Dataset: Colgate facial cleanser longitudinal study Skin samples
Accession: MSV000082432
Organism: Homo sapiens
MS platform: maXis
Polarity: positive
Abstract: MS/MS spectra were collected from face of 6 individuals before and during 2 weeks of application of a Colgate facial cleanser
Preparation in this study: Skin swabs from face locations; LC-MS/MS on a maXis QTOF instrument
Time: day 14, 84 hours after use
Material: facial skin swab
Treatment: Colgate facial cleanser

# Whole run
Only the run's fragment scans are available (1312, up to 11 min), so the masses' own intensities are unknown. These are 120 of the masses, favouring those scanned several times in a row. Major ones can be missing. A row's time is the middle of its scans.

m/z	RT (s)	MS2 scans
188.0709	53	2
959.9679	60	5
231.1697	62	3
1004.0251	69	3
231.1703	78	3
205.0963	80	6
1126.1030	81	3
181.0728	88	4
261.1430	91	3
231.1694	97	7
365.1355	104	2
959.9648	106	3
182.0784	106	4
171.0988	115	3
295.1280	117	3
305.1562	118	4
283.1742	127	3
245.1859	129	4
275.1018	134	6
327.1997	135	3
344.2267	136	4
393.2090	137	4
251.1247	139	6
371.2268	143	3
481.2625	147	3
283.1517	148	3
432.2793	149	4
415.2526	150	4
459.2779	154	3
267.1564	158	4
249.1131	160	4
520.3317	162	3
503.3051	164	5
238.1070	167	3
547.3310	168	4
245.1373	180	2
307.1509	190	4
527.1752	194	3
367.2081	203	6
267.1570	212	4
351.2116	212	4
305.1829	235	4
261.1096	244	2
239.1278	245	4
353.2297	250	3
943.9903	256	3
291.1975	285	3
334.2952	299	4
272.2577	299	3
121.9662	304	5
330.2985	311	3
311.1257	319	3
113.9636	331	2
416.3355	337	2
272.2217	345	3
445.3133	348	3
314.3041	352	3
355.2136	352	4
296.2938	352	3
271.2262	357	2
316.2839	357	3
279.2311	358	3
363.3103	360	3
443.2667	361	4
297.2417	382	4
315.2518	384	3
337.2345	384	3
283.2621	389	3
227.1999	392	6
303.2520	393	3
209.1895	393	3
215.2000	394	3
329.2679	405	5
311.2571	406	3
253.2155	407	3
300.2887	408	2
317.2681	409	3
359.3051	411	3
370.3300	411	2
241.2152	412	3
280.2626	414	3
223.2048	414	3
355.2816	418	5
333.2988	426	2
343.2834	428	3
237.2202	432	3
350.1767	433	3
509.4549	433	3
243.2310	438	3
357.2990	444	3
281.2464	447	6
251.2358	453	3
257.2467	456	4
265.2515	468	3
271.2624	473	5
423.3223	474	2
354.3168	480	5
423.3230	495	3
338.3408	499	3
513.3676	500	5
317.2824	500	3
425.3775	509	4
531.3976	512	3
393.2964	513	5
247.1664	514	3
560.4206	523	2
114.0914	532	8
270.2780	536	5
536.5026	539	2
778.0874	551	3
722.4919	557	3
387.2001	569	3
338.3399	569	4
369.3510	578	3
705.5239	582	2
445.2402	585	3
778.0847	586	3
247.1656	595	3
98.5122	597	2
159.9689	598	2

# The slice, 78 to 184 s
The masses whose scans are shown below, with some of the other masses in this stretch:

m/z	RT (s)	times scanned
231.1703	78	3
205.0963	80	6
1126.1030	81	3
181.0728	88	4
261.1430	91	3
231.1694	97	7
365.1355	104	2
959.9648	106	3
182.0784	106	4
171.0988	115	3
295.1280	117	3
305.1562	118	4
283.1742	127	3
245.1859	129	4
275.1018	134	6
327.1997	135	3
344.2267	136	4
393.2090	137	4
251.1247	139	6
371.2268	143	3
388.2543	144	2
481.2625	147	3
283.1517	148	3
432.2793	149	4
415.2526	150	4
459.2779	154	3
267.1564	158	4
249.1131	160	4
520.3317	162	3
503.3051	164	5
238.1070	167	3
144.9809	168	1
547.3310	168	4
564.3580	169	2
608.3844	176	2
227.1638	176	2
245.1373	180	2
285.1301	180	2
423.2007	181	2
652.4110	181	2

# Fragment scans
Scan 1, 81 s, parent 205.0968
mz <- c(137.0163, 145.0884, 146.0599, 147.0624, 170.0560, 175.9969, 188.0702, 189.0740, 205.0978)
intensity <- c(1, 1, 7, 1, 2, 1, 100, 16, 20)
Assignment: Ion formula C11H13N2O2+; adduct and structure open. Likely class: Indoles and derivatives.
Peak formulas, by exact mass:
146.0599 C9H8NO+
188.0702 C11H10NO2+
205.0978 precursor

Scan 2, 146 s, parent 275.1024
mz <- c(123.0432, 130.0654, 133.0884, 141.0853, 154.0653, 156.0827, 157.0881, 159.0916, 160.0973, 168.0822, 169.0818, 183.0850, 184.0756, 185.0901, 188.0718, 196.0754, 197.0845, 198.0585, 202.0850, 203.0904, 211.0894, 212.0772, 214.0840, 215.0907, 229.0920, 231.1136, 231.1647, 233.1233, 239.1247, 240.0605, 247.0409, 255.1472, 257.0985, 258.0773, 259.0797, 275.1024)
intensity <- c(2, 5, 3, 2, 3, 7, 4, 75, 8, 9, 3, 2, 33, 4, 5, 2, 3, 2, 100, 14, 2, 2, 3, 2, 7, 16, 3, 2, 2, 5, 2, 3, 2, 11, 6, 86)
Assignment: Precursor ion composition C14H15N2O4+; no structure assigned.
Peak formulas, by exact mass:
130.0654 C9H8N+
159.0916 C10H11N2+
184.0756 C12H10NO+
188.0718 C11H10NO2+
202.0850 C12H12NO2+
231.1136 C13H15N2O2+
258.0773 C14H12NO4+
275.1024 precursor

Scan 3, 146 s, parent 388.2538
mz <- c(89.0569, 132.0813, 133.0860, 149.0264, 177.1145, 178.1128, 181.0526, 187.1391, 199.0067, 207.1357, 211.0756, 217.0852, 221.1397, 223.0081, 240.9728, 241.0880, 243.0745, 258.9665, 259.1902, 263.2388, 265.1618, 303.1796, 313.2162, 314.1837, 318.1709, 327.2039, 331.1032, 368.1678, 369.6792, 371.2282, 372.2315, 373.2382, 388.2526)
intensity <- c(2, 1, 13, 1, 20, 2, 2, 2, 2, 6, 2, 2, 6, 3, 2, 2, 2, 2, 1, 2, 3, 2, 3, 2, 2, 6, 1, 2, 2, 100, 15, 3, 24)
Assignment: Ion formula C16H38NO9+; adduct and structure open. Another ion of the same compound would help confirm this.
Peak formulas, by exact mass:
133.0860 C6H13O3+
327.2039 C14H31O8+
371.2282 C16H35O9+
388.2526 precursor

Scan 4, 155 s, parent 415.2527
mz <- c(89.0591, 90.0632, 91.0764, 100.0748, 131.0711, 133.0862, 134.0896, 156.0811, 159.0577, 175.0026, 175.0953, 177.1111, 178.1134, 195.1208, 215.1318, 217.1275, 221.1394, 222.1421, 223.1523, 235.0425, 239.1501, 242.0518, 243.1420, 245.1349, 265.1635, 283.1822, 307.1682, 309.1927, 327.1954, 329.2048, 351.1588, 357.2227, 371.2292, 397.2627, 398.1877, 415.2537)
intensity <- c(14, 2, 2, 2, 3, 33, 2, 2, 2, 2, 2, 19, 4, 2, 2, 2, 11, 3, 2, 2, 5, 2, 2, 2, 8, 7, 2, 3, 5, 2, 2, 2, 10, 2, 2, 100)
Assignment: C18H38O10, [M+H]+: Nonaethylene glycol or an isomer (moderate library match). OCCOCCOCCOCCOCCOCCOCCOCCOCCO. Compound class: Organic oxygen compounds / Organooxygen compounds.
Peak formulas, by exact mass:
89.0591 C4H9O2+
91.0764 C4H11O2+
131.0711 C6H11O3+
133.0862 C6H13O3+
175.0953 C8H15O4+
177.1111 C8H17O4+
221.1394 C10H21O5+
223.1523 C10H23O5+
239.1501 C10H23O6+
265.1635 C12H25O6+
309.1927 C14H29O7+
371.2292 C16H35O9+
415.2537 precursor

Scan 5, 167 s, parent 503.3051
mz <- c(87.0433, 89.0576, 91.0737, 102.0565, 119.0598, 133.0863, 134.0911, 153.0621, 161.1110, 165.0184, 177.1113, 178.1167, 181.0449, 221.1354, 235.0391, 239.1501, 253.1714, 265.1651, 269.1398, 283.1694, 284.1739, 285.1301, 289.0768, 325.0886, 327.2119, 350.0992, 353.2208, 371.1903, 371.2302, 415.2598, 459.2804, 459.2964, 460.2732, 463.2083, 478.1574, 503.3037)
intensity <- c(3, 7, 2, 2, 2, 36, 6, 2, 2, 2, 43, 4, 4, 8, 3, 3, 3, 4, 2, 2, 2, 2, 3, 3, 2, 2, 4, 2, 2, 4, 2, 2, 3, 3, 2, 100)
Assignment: [M+H]+ of C22H46O12, probably undecaethylene glycol, OCCOCCOCCOCCOCCOCCOCCOCCOCCOCCOCCO. Likely class: Organooxygen compounds.
Peak formulas, by exact mass:
87.0433 C4H7O2+
133.0863 C6H13O3+ (piece *CCOCCOCCO)
165.0184 C8H5O4+
177.1113 C8H17O4+ (piece *CCOCCOCCOCCO)
239.1501 C10H23O6+ (piece *OCCOCCOCCOCCOCCO)
265.1651 C12H25O6+ (piece *CCOCCOCCOCCOCCOCCO)
269.1398 C14H21O5+
289.0768 C8H17O11+
371.1903 C15H31O10+
371.2302 C16H35O9+ (piece *OCCOCCOCCOCCOCCOCCOCCOCCO)
459.2804 C20H43O11+
503.3037 precursor
Structure candidates for C22H46O12 [M+H]+, most likely first:
undecaethylene glycol, OCCOCCOCCOCCOCCOCCOCCOCCOCCOCCOCCO: 83%
none of these: 17%

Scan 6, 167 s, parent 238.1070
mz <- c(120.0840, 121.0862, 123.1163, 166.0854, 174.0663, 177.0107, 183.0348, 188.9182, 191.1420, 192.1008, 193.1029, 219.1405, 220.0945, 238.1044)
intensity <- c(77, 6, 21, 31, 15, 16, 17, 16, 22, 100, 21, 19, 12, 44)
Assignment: Ion formula C12H16NO4+; adduct and structure open. This scan alone may not settle the call.

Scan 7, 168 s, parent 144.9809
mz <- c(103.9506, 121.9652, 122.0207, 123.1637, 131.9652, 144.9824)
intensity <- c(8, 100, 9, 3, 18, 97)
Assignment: Reads as inorganic or metal-containing ion.

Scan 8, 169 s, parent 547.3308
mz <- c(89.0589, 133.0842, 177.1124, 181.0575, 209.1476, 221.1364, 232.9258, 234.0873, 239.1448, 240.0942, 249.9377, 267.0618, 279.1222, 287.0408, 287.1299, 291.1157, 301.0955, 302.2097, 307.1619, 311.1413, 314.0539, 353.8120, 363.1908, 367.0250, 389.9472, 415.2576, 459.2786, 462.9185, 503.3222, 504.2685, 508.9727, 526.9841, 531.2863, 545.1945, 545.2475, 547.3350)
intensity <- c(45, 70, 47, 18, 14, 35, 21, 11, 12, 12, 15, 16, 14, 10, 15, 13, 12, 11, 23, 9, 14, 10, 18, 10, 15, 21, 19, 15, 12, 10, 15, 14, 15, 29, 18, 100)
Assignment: Best ion formula, uncertain: C24H51O13+.

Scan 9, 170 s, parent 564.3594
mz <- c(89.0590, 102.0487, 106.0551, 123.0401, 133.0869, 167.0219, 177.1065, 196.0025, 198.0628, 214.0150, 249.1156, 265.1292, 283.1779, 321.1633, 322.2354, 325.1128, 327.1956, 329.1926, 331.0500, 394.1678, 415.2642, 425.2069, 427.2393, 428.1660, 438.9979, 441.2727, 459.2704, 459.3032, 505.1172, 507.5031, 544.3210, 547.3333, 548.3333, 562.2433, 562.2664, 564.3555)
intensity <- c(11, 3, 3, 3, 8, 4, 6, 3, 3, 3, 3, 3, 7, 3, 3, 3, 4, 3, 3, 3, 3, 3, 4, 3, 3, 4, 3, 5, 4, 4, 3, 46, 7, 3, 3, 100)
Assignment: [M+NH4]+ of C24H50O13, probably dodecaethylene glycol, OCCOCCOCCOCCOCCOCCOCCOCCOCCOCCOCCOCCO. Likely class: Organooxygen compounds. This scan alone may not settle the call.
Peak formulas, by exact mass:
89.0590 C4H9O2+ (piece *CCOCCO)
133.0869 C6H13O3+ (piece *CCOCCOCCO)
265.1292 C11H21O7+
547.3333 C24H51O13+
564.3555 precursor
Structure candidates for C24H50O13 [M+NH4]+, most likely first:
dodecaethylene glycol, OCCOCCOCCOCCOCCOCCOCCOCCOCCOCCOCCOCCO: 80%
none of these: 20%

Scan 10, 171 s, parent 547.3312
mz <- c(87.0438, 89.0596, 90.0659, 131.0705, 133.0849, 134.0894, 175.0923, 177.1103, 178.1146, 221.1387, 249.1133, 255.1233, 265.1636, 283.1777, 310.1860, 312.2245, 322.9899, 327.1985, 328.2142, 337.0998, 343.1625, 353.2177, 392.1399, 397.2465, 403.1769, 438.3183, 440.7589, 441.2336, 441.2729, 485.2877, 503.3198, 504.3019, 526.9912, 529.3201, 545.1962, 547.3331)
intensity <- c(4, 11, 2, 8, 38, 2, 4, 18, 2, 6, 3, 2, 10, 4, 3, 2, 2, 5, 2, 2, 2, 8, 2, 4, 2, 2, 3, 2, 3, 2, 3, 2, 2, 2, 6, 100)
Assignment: Elutes with scan 9, and together they fit one molecule, C24H50O13, as [M+NH4]+ there and [M+H]+ here. Tentatively dodecaethylene glycol, OCCOCCOCCOCCOCCOCCOCCOCCOCCOCCOCCOCCO (C24H50O13, [M+H]+). Likely class: Organooxygen compounds.
Peak formulas, by exact mass:
87.0438 C4H7O2+
89.0596 C4H9O2+
131.0705 C6H11O3+
133.0849 C6H13O3+
221.1387 C10H21O5+
249.1133 C14H17O4+
255.1233 C13H19O5+
265.1636 C12H25O6+
337.0998 C9H21O13+
343.1625 C13H27O10+
353.2177 C16H33O8+
441.2729 C20H41O10+
529.3201 C24H49O12+
547.3331 precursor
Structure candidates for C24H50O13 [M+H]+, most likely first:
dodecaethylene glycol, OCCOCCOCCOCCOCCOCCOCCOCCOCCOCCOCCOCCO: 67%
none of these: 33%

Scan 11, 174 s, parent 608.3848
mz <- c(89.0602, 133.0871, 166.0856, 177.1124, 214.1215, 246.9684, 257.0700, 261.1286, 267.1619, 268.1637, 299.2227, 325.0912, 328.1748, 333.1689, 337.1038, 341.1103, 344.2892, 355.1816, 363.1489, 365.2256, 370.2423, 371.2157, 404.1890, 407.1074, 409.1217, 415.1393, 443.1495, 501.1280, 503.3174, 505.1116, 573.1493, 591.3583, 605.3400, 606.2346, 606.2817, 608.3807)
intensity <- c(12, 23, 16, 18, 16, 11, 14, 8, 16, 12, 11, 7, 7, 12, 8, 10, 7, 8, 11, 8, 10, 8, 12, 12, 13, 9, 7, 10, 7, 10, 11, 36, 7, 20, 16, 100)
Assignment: Best ion formula, uncertain: C26H58NO14+.

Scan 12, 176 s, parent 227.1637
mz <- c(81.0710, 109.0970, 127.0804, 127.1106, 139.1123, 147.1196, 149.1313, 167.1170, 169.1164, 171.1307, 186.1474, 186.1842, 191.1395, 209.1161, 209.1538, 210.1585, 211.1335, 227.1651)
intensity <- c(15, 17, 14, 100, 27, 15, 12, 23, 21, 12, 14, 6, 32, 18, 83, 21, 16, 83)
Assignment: Ion C13H23O3+, likely [M+H]+ of C13H22O3; structure open.
Peak formulas, by exact mass:
81.0710 C6H9+
127.1106 C8H15O+
139.1123 C9H15O+
149.1313 C11H17+
209.1538 C13H21O2+
211.1335 C12H19O3+
227.1651 precursor
Structure candidates for C13H22O3 [M+H]+, most likely first:
CC1CCC2(O)C(C)(C)CC(=O)CC2(C)O1: 5%
4-[(1R)-1-hydroxynonyl]-2H-furan-5-one, CCCCCCCCC(O)C1=CCOC1=O: 3%
5-heptyl-5-hydroxy-3,4-dimethylfuran-2-one, CCCCCCCC1(O)OC(=O)C(C)=C1C: 3%
none of these: 89%

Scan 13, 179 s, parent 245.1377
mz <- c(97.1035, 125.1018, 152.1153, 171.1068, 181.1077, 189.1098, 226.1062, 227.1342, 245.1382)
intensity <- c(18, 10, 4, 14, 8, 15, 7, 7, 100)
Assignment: Best ion formula, uncertain: C12H21O5+.

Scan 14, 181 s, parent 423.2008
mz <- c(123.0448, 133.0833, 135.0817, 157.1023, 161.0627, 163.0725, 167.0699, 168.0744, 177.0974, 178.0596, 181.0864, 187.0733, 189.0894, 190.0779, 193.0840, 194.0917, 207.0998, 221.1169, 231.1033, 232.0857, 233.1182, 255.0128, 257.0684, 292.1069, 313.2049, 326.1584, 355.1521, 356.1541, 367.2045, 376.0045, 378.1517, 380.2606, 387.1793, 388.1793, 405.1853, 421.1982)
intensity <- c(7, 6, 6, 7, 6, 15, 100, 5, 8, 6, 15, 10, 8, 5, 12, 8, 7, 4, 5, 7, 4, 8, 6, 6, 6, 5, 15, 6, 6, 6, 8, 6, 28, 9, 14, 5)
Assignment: Ion C22H31O8+, likely [M+H]+ of C22H30O8; structure open.
Peak formulas, by exact mass:
123.0448 C7H7O2+
135.0817 C9H11O+
157.1023 C12H13+
167.0699 C9H11O3+
181.0864 C10H13O3+
189.0894 C12H13O2+
221.1169 C13H17O3+
231.1033 C14H15O3+
233.1182 C14H17O3+
255.0128 C10H7O8+
355.1521 C21H23O5+
387.1793 C22H27O6+
Structure candidates for C22H30O8 [M+H]+, most likely first:
5,5'-Dimethoxysecoisolariciresinol, COc1cc(CC(CO)C(CO)Cc2cc(OC)c(O)c(OC)c2)cc(OC)c1O: 38%
1,4-bis(3,4,5-trimethoxyphenyl)butane-1,4-diol, COc1cc(C(O)CCC(O)c2cc(OC)c(OC)c(OC)c2)cc(OC)c1OC: 7%
OCCCCC(Cc1cc(O)c(O)c(O)c1)C(CCO)Cc1cc(O)c(O)c(O)c1: 5%
none of these: 50%

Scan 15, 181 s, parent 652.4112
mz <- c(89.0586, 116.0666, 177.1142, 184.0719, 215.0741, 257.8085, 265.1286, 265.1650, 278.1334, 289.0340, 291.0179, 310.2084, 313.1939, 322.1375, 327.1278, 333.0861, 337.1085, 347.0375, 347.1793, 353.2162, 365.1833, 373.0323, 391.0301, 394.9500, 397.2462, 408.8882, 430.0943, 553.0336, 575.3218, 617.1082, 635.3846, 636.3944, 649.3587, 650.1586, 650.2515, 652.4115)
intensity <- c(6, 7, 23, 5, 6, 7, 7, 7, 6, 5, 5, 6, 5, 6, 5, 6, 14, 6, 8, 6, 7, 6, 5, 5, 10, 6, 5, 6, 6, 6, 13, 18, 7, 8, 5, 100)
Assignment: Ion formula C28H62NO15+; adduct and structure open. This scan alone may not settle the call.

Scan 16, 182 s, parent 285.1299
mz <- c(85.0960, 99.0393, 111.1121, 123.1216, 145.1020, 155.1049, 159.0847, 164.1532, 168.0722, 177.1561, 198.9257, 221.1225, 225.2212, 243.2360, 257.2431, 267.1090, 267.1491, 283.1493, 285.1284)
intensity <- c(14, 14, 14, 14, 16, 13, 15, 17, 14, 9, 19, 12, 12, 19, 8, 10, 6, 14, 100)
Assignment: Best ion formula, uncertain: C12H22NaO6+. Another ion of the same compound would help confirm this.

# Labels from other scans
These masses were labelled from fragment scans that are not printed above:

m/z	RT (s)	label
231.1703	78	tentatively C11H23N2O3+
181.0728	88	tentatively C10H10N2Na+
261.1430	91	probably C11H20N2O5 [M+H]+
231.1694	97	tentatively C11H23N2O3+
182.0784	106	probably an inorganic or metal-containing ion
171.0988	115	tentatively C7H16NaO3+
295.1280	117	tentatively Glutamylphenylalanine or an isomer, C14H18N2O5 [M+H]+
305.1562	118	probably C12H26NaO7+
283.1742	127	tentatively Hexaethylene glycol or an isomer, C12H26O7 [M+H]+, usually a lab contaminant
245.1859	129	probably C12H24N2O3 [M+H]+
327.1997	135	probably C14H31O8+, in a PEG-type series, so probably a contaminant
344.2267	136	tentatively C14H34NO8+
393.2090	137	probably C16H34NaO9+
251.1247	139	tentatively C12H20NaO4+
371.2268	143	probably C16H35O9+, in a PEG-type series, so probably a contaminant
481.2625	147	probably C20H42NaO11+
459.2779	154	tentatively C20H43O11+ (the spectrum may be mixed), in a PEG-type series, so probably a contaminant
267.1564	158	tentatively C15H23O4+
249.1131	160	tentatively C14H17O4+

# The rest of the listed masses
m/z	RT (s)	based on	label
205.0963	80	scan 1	C11H13N2O2+
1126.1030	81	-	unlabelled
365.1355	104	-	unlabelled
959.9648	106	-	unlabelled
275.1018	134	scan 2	C14H15N2O4+
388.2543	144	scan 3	probably C16H38NO9+
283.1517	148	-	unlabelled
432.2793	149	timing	probably [M+NH4]+ of the molecule that gives 415.2526 (tentatively Nonaethylene glycol or an isomer), usually a lab contaminant
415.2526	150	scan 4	tentatively Nonaethylene glycol or an isomer, C18H38O10 [M+H]+, usually a lab contaminant
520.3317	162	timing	probably [M+NH4]+ of the molecule that gives 503.3051 (likely undecaethylene glycol), usually a lab contaminant
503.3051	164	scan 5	likely undecaethylene glycol, C22H46O12 [M+H]+, usually a lab contaminant
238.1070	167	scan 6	probably C12H16NO4+
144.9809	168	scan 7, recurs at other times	probably an inorganic or metal-containing ion (perhaps background, or a peak's tail)
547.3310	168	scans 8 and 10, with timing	probably [M+H]+ of the molecule that gives 564.3580 (likely dodecaethylene glycol), usually a lab contaminant
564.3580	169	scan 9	likely dodecaethylene glycol, C24H50O13 [M+NH4]+, usually a lab contaminant
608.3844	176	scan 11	tentatively C26H58NO14+
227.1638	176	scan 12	probably C13H22O3 [M+H]+
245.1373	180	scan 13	tentatively C12H21O5+
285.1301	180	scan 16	tentatively C12H22NaO6+
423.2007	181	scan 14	probably C22H30O8 [M+H]+
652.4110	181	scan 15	probably C28H62NO15+

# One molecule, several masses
- At 150 s, 2 masses probably come from one molecule, tentatively Nonaethylene glycol or an isomer (C18H38O10), usually a lab contaminant: 415.2526 [M+H]+ and 432.2793 [M+NH4]+.
- At 164 s, 2 masses probably come from one molecule, likely undecaethylene glycol (C22H46O12), usually a lab contaminant: 503.3051 [M+H]+ and 520.3317 [M+NH4]+.
- At 169 s, 2 masses probably come from one molecule, likely dodecaethylene glycol (C24H50O13), usually a lab contaminant: 564.3580 [M+NH4]+ and 547.3310 [M+H]+.